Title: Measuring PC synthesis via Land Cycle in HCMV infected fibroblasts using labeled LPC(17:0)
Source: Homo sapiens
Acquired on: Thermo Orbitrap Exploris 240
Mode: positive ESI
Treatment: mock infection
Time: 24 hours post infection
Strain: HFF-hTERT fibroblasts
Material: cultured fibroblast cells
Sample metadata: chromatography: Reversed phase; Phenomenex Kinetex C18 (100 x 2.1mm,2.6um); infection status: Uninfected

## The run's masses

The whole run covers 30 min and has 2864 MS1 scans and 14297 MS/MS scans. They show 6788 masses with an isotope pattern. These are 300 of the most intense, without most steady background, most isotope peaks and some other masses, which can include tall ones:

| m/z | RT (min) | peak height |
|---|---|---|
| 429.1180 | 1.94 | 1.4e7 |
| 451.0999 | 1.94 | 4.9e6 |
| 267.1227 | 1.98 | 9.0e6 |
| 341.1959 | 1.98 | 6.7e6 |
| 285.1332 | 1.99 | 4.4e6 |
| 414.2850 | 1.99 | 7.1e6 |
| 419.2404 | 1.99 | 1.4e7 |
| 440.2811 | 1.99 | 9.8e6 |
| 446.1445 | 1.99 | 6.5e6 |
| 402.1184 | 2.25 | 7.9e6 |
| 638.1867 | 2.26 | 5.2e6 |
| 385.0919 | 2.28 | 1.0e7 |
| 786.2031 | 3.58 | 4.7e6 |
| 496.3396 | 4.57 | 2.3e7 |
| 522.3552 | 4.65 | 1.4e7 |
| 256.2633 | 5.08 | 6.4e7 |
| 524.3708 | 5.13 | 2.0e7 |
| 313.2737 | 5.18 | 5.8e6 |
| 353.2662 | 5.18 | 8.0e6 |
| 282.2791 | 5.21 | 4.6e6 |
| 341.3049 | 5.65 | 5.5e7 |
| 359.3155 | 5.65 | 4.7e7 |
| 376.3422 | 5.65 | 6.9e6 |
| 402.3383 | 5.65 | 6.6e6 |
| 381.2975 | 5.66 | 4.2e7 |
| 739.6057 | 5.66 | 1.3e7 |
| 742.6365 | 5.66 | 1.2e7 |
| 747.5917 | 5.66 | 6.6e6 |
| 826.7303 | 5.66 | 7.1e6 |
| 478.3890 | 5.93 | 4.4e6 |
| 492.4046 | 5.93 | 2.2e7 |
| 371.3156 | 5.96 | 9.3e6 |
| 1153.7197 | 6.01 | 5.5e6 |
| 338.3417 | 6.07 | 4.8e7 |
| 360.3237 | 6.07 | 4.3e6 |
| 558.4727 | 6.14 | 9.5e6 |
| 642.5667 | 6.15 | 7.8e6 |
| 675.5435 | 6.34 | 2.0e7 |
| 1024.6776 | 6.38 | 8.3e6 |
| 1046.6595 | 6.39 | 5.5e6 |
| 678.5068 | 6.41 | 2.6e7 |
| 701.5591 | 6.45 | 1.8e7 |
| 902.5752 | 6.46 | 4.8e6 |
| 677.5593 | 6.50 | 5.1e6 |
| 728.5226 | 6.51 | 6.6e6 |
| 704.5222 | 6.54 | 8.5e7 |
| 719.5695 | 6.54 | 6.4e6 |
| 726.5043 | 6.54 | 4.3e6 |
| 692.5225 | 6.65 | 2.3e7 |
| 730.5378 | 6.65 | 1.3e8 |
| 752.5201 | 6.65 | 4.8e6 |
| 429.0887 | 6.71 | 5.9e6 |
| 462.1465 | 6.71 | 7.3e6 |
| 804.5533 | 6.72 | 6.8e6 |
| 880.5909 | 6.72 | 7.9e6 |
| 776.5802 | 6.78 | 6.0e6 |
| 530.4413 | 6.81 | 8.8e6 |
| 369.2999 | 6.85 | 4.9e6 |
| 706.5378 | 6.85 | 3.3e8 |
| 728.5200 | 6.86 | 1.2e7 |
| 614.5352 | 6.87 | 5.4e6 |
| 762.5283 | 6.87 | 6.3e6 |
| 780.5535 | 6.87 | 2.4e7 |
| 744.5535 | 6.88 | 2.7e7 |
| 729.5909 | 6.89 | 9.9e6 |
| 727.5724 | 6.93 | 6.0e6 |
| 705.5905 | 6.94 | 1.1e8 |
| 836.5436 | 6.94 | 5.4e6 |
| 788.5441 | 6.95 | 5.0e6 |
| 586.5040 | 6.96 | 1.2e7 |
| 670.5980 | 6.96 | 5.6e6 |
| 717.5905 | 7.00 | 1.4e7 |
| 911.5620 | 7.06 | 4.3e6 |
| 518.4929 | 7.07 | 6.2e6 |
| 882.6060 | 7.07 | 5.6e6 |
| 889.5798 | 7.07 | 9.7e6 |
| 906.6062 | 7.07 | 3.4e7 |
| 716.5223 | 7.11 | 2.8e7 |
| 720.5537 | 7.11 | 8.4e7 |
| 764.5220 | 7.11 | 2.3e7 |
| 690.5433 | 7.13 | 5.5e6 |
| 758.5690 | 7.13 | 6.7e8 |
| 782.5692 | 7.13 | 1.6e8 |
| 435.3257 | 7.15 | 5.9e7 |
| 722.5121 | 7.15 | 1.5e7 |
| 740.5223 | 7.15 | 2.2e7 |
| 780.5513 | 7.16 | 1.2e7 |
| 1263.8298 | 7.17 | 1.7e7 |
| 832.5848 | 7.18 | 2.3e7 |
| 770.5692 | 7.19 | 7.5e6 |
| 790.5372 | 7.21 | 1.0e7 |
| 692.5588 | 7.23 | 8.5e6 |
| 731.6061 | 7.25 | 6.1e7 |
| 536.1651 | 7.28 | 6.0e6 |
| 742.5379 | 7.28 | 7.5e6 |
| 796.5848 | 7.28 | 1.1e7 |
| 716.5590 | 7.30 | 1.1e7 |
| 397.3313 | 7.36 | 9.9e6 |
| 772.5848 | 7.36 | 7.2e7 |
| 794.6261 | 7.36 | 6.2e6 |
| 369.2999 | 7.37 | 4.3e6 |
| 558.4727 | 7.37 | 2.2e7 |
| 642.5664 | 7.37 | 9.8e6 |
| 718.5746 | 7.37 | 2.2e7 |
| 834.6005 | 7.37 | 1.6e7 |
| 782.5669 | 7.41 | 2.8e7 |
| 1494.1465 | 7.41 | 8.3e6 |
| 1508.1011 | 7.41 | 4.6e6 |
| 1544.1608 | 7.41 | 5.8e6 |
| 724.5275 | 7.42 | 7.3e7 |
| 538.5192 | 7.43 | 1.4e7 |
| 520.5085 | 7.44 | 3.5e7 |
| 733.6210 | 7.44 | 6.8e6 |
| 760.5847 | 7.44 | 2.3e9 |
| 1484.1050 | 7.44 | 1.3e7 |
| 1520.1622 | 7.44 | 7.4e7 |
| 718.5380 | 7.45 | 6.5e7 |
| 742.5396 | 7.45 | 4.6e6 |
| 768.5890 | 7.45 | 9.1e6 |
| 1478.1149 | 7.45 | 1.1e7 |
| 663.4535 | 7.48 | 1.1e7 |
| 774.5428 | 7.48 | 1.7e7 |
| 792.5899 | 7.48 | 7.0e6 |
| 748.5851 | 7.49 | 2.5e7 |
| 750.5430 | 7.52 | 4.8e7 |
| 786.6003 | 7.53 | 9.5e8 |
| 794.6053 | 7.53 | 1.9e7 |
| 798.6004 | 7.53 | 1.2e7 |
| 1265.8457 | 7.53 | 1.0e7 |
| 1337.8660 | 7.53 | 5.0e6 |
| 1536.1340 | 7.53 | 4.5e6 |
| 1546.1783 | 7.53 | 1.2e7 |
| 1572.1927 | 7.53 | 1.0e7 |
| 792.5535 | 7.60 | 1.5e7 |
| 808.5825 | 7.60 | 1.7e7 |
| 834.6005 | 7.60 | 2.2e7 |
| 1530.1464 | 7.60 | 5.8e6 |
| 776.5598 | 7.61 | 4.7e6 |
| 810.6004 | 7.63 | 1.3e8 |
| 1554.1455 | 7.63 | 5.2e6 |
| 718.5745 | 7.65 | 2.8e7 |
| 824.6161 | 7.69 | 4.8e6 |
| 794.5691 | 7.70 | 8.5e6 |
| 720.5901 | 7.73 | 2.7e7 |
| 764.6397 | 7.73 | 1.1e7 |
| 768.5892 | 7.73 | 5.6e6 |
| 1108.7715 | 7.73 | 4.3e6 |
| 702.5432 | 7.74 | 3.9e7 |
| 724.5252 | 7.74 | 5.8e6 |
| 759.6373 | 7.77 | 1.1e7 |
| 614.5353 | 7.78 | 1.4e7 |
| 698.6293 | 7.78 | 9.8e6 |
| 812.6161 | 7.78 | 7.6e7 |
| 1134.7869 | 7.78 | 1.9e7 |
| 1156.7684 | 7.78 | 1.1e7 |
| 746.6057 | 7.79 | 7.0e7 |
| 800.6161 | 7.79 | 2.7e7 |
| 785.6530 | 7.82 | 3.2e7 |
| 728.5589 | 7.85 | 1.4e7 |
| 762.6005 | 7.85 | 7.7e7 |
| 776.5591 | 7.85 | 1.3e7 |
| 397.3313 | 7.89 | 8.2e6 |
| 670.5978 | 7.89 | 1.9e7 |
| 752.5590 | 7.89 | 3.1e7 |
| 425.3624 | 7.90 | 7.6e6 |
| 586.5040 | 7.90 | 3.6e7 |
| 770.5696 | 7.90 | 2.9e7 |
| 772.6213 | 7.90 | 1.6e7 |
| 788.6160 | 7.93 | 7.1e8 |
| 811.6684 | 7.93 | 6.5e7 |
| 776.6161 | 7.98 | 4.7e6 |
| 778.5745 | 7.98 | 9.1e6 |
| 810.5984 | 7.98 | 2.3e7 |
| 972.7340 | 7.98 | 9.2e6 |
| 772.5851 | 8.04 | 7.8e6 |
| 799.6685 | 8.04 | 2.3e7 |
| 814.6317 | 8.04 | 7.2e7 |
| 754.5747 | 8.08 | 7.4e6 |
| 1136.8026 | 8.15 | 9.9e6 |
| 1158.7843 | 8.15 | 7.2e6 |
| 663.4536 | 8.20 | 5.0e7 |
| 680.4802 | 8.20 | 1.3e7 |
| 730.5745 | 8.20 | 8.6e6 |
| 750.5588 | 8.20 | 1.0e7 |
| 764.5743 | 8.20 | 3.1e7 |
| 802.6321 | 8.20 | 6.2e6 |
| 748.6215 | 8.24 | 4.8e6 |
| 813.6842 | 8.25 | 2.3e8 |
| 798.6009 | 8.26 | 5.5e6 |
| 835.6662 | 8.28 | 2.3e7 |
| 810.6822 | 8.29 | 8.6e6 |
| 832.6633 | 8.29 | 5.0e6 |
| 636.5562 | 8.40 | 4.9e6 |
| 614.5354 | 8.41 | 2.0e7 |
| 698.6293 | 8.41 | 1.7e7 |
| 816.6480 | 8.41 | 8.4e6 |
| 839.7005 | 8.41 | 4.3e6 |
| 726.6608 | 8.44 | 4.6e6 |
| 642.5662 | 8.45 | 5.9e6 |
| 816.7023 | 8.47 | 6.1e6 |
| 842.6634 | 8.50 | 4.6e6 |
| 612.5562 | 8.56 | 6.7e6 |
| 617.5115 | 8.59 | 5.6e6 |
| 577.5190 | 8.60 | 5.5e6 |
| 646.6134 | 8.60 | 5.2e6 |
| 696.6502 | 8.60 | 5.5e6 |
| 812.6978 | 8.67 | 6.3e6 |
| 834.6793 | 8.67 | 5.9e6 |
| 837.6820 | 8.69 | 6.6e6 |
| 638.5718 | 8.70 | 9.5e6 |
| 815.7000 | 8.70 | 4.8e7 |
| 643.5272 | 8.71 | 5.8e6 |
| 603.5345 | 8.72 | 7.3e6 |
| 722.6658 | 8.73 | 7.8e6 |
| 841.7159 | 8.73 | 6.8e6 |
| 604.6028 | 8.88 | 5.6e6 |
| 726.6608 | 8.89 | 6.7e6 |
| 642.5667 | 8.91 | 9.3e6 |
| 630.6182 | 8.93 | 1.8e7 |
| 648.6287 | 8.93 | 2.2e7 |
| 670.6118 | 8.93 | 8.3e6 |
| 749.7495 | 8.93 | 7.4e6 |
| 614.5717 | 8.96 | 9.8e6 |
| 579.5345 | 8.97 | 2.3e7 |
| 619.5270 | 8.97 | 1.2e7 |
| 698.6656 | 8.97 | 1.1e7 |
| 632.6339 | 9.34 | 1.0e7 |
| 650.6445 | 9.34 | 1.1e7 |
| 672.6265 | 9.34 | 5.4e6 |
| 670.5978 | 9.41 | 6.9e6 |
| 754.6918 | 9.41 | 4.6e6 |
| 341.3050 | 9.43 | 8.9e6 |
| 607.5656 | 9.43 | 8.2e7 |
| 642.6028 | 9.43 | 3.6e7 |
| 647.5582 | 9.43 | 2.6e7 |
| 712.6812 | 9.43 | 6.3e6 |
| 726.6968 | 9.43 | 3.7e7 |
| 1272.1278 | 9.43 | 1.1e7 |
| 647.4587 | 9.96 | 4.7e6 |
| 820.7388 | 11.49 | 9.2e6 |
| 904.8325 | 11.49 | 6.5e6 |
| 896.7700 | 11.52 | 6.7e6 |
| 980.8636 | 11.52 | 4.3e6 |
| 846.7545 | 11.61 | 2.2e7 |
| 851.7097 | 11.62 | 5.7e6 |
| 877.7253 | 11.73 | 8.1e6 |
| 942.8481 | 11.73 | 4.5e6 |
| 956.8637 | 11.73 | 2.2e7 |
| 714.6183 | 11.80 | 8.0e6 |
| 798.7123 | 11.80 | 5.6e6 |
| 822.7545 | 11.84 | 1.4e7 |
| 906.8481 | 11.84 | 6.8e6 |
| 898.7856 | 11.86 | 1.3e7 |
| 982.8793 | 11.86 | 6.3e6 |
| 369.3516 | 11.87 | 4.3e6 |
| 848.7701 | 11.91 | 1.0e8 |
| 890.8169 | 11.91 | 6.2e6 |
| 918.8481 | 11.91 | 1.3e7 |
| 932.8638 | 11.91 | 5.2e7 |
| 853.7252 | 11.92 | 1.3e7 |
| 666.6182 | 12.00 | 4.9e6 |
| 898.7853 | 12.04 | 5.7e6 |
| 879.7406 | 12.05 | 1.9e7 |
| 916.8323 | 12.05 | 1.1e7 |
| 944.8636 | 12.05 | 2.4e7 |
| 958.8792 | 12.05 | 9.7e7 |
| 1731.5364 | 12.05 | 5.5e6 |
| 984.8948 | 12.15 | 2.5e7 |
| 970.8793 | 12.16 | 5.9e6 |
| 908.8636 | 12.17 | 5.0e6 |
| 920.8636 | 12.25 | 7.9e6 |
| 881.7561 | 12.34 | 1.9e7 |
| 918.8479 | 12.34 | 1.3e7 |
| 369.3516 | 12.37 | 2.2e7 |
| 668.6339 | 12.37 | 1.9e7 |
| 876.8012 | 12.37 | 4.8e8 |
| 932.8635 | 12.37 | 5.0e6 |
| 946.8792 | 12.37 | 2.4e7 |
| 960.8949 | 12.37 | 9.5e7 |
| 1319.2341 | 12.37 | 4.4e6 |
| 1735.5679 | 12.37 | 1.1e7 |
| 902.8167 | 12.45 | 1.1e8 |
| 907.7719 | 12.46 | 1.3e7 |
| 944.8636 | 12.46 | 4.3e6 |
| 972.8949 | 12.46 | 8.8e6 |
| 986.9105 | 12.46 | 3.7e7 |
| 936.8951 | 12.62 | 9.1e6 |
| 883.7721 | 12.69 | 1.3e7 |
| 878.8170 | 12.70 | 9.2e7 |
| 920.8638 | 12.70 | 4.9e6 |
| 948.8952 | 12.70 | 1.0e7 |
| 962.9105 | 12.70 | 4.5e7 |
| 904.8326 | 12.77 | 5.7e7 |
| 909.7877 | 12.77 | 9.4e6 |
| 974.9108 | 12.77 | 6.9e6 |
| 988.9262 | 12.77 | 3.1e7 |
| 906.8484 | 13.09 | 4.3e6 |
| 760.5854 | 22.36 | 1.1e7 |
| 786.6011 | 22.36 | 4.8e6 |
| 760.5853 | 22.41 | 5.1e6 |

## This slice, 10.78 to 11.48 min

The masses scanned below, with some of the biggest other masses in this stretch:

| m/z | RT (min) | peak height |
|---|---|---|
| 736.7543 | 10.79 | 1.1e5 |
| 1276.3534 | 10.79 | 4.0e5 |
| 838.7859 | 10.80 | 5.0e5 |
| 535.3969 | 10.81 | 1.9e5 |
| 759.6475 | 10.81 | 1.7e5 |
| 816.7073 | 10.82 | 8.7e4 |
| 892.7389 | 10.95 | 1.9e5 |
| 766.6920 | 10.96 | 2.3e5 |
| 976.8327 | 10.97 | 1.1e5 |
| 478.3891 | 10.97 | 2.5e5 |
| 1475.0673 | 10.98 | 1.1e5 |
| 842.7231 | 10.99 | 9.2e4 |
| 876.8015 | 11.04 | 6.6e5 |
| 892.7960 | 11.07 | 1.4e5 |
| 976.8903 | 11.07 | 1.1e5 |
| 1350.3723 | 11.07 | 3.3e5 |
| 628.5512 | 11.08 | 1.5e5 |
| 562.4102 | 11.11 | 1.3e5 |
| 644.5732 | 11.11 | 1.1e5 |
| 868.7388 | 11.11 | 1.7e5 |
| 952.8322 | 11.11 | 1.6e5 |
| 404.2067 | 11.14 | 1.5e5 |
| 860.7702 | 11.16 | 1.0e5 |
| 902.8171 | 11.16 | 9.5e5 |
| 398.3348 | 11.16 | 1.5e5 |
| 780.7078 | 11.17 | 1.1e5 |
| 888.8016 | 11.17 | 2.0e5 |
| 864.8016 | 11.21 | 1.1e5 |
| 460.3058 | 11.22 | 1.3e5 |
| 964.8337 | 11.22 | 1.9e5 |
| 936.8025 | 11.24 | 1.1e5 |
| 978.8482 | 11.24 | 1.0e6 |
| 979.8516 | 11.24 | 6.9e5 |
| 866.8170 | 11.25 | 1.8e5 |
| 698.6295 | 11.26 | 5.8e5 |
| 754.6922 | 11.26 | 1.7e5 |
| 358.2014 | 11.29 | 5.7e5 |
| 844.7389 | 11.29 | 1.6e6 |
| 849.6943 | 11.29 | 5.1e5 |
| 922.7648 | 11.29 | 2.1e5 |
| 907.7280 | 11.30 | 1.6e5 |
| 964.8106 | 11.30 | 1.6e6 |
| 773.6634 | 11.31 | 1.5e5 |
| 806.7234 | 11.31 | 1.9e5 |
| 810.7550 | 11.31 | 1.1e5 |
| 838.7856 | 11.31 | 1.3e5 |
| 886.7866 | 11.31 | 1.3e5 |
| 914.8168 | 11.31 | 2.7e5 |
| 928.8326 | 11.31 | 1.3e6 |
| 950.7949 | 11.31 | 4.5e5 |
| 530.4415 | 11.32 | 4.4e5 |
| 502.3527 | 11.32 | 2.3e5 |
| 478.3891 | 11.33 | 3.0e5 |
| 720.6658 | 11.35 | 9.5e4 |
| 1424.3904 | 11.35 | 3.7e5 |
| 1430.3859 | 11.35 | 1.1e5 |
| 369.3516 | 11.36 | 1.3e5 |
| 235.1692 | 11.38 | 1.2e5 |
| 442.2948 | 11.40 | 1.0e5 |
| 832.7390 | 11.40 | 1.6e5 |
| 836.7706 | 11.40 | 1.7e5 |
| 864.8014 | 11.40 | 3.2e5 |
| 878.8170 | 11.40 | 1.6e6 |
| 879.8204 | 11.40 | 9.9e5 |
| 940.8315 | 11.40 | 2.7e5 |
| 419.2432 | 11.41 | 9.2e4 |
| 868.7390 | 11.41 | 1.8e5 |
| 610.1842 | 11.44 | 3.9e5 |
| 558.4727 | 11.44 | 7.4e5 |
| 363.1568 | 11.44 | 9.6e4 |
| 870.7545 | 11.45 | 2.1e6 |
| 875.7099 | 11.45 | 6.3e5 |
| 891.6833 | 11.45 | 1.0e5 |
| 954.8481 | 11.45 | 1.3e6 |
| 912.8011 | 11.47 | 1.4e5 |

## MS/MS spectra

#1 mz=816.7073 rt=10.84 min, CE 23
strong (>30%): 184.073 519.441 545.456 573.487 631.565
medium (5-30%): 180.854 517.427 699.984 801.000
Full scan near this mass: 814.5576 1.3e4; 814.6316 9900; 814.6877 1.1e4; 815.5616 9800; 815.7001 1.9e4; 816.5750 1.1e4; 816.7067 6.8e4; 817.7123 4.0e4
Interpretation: triacylglycerol; TG 48:4; C51H90O6; [M+NH4]+. Sum composition; the individual chains are not resolved.
Annotated peaks:
- 631.565: C41H75O4+
- 573.487: C37H65O4+
- 545.456: C35H61O4+
- 519.441: C33H59O4+

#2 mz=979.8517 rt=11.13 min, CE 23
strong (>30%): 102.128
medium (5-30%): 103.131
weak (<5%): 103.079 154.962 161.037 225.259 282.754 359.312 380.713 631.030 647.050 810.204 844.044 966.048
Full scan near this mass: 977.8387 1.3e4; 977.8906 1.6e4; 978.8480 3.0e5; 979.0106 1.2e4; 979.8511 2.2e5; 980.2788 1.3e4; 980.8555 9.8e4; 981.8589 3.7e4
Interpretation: Tentative composition C63H112NO6+. The selected precursor is its M+1 isotope peak. Confidence 0.88.

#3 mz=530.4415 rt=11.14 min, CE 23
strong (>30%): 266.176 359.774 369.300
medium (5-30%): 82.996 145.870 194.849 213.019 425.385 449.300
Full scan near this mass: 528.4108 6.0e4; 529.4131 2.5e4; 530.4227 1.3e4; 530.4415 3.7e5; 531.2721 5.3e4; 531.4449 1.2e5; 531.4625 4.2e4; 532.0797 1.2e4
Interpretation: Tentative composition C30H60NO6+. This scan alone may not settle the call. Confidence 0.80.
Annotated peaks:
- 369.300: C22H41O4+
- 266.176: C15H24NO3+

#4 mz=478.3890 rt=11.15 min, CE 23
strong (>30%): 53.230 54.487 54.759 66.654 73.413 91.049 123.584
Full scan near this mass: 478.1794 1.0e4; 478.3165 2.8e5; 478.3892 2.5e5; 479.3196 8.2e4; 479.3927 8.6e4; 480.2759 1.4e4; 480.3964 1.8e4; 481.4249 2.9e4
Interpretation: Tentative composition C29H52NO4+. This scan alone may not settle the call. Some main peaks are unassigned, so the spectrum may be mixed. The spectrum may be mixed.

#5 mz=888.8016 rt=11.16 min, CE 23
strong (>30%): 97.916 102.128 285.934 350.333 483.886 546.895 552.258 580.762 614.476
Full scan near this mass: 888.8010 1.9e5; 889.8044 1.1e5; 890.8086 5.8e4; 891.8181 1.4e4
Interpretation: Tentative composition C56H106NO6+. Some main peaks are unassigned, so the spectrum may be mixed.

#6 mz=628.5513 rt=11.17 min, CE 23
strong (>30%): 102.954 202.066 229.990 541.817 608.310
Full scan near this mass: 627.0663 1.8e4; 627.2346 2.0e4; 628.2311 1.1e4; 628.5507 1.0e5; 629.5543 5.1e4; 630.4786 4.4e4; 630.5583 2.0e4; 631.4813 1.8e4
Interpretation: Tentative composition C37H74NO6+. This scan alone may not settle the call. Some main peaks are unassigned, so the spectrum may be mixed.

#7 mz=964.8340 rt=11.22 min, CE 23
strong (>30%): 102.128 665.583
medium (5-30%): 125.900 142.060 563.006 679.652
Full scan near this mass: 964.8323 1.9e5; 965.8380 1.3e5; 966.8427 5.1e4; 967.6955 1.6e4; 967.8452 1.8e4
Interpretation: Tentative composition C62H110NO6+. This scan alone may not settle the call.

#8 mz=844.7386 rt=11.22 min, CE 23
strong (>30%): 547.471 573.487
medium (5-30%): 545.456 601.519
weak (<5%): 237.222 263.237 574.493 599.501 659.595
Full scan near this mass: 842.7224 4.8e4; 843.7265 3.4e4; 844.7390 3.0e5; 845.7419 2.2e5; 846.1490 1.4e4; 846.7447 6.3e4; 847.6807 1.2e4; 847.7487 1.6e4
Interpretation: Level 3: TG 50:4 | C53H94O6 | [M+NH4]+. Sum composition; the individual chains are not resolved.
Annotated peaks:
- 601.519: C39H69O4+
- 573.487: C37H65O4+
- 547.471: C35H63O4+
- 545.456: C35H61O4+

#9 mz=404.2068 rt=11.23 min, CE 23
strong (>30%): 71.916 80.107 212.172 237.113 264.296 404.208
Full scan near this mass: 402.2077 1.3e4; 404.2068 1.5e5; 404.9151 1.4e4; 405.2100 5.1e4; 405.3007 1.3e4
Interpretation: Tentative composition C22H30NO6+. This scan alone may not settle the call. Some main peaks are unassigned, so the spectrum may be mixed.

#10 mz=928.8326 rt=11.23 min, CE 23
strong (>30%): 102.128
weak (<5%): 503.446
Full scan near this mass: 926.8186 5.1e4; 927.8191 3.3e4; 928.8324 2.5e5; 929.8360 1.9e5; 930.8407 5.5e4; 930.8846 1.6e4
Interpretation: Tentative composition C59H110NO6+. Confidence 0.82. Likely class: Glycerolipids.

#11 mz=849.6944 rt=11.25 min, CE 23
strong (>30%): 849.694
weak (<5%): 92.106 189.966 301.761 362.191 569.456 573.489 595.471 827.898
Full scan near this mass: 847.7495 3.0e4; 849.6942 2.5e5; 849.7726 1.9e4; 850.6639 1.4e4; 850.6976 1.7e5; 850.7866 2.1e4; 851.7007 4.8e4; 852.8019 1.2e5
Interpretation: Comes out with scan 8, and the two masses fit one molecule, C53H94O6, as [M+NH4]+ there and [M+Na]+ here. That would make the ion C53H94NaO6+.
Annotated peaks:
- 849.694: precursor
- 573.489: C37H65O4+
- 569.456: C37H61O4+

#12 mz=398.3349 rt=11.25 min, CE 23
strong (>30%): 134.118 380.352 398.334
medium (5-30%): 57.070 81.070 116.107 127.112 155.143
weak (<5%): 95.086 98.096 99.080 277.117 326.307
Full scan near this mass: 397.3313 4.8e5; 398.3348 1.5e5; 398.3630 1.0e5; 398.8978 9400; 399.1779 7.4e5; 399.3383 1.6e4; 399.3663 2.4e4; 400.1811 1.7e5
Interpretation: Ion formula C24H45O4+; adduct and structure open. The selected precursor is its M+1 isotope peak.

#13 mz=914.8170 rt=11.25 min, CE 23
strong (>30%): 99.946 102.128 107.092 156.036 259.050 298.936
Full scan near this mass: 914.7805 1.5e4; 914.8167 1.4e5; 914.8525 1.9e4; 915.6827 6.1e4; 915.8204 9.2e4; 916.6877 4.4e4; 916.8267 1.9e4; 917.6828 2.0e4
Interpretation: Tentative composition C58H108NO6+. Some main peaks are unassigned, so the spectrum may be mixed.

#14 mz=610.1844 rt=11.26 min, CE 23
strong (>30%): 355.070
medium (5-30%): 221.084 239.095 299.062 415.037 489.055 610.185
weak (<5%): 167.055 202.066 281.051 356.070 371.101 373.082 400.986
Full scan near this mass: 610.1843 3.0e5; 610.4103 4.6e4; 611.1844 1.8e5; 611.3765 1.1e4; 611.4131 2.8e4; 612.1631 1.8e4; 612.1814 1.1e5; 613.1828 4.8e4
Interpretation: Likely siloxane background ion. Confidence 0.95.

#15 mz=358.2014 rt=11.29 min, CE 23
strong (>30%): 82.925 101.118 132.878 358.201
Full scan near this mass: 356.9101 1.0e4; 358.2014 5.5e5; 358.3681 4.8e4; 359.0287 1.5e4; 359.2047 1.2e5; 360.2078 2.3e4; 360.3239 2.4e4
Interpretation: Tentative composition C21H28NO4+.

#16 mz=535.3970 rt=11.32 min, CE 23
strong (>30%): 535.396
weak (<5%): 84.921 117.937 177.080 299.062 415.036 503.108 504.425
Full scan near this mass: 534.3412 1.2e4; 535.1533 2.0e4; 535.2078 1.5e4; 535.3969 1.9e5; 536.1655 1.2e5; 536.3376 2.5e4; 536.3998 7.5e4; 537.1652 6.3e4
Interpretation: Tentative composition C30H56NaO6+. This ion alone may not settle the call.

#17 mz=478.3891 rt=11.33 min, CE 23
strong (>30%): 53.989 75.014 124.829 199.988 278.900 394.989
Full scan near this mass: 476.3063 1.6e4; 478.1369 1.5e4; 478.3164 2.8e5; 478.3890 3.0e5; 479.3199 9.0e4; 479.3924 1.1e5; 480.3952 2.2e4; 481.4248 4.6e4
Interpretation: Tentative composition C29H52NO4+. This scan alone may not settle the call. Some main peaks are unassigned, so the spectrum may be mixed. The spectrum may be mixed.

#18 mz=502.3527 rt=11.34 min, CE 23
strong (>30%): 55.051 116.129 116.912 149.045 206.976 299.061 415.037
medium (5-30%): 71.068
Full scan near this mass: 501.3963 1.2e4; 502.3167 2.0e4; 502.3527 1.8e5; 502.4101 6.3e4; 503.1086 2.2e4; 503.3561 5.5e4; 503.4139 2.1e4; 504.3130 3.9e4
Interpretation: Likely siloxane background ion. This scan alone may not settle the call. Confidence 0.93.

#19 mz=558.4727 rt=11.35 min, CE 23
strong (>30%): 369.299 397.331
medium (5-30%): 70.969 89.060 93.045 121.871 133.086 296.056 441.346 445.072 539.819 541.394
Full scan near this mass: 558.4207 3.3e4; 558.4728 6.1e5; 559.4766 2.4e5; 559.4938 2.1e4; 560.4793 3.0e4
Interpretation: Tentative composition C32H64NO6+.
Annotated peaks:
- 397.331: C24H45O4+
- 369.299: C22H41O4+

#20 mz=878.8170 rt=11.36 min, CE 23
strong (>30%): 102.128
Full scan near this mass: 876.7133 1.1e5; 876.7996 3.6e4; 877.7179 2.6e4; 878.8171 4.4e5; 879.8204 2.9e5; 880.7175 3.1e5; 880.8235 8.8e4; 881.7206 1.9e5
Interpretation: Tentative composition C55H108NO6+. Confidence 0.87.

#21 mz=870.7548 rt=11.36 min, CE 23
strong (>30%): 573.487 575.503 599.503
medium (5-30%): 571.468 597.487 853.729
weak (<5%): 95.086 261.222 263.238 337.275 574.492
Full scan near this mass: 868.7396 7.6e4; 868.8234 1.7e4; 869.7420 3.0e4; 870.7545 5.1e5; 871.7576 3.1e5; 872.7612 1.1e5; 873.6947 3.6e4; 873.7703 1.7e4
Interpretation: triacylglycerol; TG 52:5; C55H96O6; [M+NH4]+. Sum composition; the individual chains are not resolved.
Annotated peaks:
- 853.729: C55H97O6+ loss of NH3
- 599.503: C39H67O4+
- 597.487: C39H65O4+
- 575.503: C37H67O4+
- 573.487: C37H65O4+

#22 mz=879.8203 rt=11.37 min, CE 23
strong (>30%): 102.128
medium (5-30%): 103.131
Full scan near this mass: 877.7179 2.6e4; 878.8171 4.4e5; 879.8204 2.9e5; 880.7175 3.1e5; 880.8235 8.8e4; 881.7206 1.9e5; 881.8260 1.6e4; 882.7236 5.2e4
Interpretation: Ion formula C55H108NO6+; adduct and structure open. The selected precursor is its M+1 isotope peak. Confidence 0.90.

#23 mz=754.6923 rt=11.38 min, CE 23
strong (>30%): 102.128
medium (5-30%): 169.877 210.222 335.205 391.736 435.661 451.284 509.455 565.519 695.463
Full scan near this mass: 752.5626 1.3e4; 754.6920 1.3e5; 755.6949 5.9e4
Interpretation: Tentative composition C46H92NO6+. Confidence 0.87. Likely class: Glycerolipids.
Annotated peaks:
- 565.519: C36H69O4+
- 509.455: C32H61O4+
- 210.222: C14H28N+

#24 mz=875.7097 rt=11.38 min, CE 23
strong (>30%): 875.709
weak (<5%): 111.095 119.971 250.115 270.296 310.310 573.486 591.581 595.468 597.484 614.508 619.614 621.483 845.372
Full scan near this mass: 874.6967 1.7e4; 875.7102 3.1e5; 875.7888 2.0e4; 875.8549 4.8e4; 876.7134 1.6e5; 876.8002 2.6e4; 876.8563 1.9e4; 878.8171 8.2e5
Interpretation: Elutes with scan 21, and the two masses fit one molecule, C55H96O6, as [M+NH4]+ there and [M+Na]+ here. That would make the ion C55H96NaO6+.

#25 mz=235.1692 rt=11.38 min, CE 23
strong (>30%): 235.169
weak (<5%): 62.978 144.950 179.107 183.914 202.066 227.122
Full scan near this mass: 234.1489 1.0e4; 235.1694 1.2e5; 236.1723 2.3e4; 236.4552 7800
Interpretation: Ion formula C15H23O2+; adduct and structure open. This scan alone may not settle the call.

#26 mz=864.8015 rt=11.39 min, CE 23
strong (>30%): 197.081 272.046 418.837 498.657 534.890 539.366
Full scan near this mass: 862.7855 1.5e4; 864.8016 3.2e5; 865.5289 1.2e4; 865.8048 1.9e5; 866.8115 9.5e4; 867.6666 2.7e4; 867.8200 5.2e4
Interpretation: Tentative composition C54H106NO6+.

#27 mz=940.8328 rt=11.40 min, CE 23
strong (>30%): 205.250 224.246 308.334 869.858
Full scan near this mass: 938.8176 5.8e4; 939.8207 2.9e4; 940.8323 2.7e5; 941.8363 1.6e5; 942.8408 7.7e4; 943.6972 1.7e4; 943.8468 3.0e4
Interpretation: Tentative composition C60H110NO6+. Some main peaks are unassigned, so the spectrum may be mixed.

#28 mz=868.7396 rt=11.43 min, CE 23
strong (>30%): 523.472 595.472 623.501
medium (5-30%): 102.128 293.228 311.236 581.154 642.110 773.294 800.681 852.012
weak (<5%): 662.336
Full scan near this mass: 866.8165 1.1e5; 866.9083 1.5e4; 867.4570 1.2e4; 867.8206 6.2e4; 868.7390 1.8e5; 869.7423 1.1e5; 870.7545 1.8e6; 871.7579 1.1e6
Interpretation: Ion formula C55H98NO6+; adduct and structure open. Confidence 0.99. Likely class: Glycerolipids.
Annotated peaks:
- 595.472: C39H63O4+
- 523.472: C33H63O4+

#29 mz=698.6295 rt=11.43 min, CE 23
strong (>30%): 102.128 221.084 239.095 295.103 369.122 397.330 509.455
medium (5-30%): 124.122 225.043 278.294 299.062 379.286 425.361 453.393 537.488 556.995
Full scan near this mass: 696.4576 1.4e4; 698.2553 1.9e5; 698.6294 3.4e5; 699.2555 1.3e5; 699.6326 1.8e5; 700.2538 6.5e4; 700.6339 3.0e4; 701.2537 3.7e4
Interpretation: Ion formula C42H84NO6+; adduct and structure open.

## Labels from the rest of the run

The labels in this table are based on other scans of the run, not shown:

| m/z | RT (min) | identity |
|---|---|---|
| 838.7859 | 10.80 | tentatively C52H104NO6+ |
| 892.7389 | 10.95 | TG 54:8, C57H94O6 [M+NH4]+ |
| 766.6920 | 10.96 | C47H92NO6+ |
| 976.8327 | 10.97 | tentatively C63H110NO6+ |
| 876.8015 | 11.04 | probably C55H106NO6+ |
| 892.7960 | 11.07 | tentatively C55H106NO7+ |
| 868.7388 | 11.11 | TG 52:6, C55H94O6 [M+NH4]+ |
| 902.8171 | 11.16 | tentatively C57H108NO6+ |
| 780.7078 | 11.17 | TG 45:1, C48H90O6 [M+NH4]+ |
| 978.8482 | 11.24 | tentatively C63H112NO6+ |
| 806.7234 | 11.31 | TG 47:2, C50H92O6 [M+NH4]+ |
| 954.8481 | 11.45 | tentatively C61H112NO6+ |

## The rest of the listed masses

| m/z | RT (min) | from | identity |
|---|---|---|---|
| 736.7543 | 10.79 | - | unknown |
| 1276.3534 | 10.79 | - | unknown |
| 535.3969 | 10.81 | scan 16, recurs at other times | tentatively C30H56NaO6+ (perhaps background, or a peak's tail) |
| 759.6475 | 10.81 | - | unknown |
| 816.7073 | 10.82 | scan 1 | TG 48:4, C51H90O6 [M+NH4]+ |
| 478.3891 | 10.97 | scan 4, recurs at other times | tentatively C29H52NO4+ (the spectrum may be mixed) (perhaps background, or a peak's tail) |
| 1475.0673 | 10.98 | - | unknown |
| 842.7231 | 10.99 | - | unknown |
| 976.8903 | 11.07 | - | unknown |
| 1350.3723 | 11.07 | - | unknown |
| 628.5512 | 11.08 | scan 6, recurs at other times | tentatively C37H74NO6+ (the spectrum may be mixed) (perhaps background, or a peak's tail) |
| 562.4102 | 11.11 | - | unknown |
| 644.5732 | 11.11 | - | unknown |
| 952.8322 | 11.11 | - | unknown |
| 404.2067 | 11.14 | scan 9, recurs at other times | tentatively C22H30NO6+ (the spectrum may be mixed) (perhaps background, or a peak's tail) |
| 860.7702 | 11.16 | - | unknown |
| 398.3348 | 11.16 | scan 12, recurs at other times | perhaps an isotope peak of C24H45O4+ (perhaps background, or a peak's tail) |
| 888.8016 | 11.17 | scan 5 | tentatively C56H106NO6+ (the spectrum may be mixed) |
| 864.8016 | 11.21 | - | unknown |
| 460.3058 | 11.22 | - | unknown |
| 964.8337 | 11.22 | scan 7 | tentatively C62H110NO6+ |
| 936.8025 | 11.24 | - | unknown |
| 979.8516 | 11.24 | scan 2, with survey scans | probably an isotope peak of 978.8482 |
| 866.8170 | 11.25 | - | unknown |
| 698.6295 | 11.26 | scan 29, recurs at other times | probably C42H84NO6+ (perhaps background, or a peak's tail) |
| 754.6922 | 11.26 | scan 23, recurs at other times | tentatively C46H92NO6+ (perhaps background, or a peak's tail) |
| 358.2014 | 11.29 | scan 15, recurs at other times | tentatively C21H28NO4+ (perhaps background, or a peak's tail) |
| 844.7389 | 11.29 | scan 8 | TG 50:4, C53H94O6 [M+NH4]+ |
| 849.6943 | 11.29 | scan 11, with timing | probably [M+Na]+ of the molecule that gives 844.7389 (TG 50:4) |
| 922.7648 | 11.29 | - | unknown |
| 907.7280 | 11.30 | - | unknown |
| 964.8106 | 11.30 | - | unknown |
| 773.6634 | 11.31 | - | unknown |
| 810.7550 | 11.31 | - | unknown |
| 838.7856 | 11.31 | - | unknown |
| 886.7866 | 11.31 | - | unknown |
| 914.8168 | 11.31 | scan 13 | tentatively C58H108NO6+ (the spectrum may be mixed) |
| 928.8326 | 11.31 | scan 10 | tentatively C59H110NO6+ |
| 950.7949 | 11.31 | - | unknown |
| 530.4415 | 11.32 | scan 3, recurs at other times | tentatively C30H60NO6+ (perhaps background, or a peak's tail) |
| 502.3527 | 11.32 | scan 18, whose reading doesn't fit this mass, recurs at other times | unknown (perhaps background, or a peak's tail) |
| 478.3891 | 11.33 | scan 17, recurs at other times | tentatively C29H52NO4+ (the spectrum may be mixed) (perhaps background, or a peak's tail) |
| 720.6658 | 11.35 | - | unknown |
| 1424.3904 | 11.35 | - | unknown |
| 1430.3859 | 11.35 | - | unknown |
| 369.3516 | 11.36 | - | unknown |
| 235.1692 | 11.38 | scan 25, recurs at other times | probably C15H23O2+ (perhaps background, or a peak's tail) |
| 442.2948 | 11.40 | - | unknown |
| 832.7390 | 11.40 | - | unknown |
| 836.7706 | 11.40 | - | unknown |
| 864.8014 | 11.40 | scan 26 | tentatively C54H106NO6+ |
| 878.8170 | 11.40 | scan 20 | tentatively C55H108NO6+ |
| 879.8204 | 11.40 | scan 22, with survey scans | probably an isotope peak of 878.8170 |
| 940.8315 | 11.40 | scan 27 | tentatively C60H110NO6+ (the spectrum may be mixed) |
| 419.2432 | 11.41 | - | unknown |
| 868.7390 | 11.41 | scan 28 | C55H98NO6+ |
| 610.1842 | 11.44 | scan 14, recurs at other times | probably a siloxane background ion (perhaps background, or a peak's tail) |
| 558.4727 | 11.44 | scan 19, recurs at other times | tentatively C32H64NO6+ (perhaps background, or a peak's tail) |
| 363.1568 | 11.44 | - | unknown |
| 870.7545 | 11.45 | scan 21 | TG 52:5, C55H96O6 [M+NH4]+ |
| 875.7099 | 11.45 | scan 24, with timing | probably [M+Na]+ of the molecule that gives 870.7545 (TG 52:5) |
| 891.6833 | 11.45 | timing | probably [M+K]+ of the molecule that gives 870.7545 (TG 52:5) |
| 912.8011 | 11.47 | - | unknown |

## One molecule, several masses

- At 11.29 min, 2 masses probably come from one molecule, TG 50:4 (C53H94O6): 844.7389 [M+NH4]+ and 849.6943 [M+Na]+.
- At 11.45 min, 3 masses probably come from one molecule, TG 52:5 (C55H96O6): 870.7545 [M+NH4]+, 875.7099 [M+Na]+ and 891.6833 [M+K]+.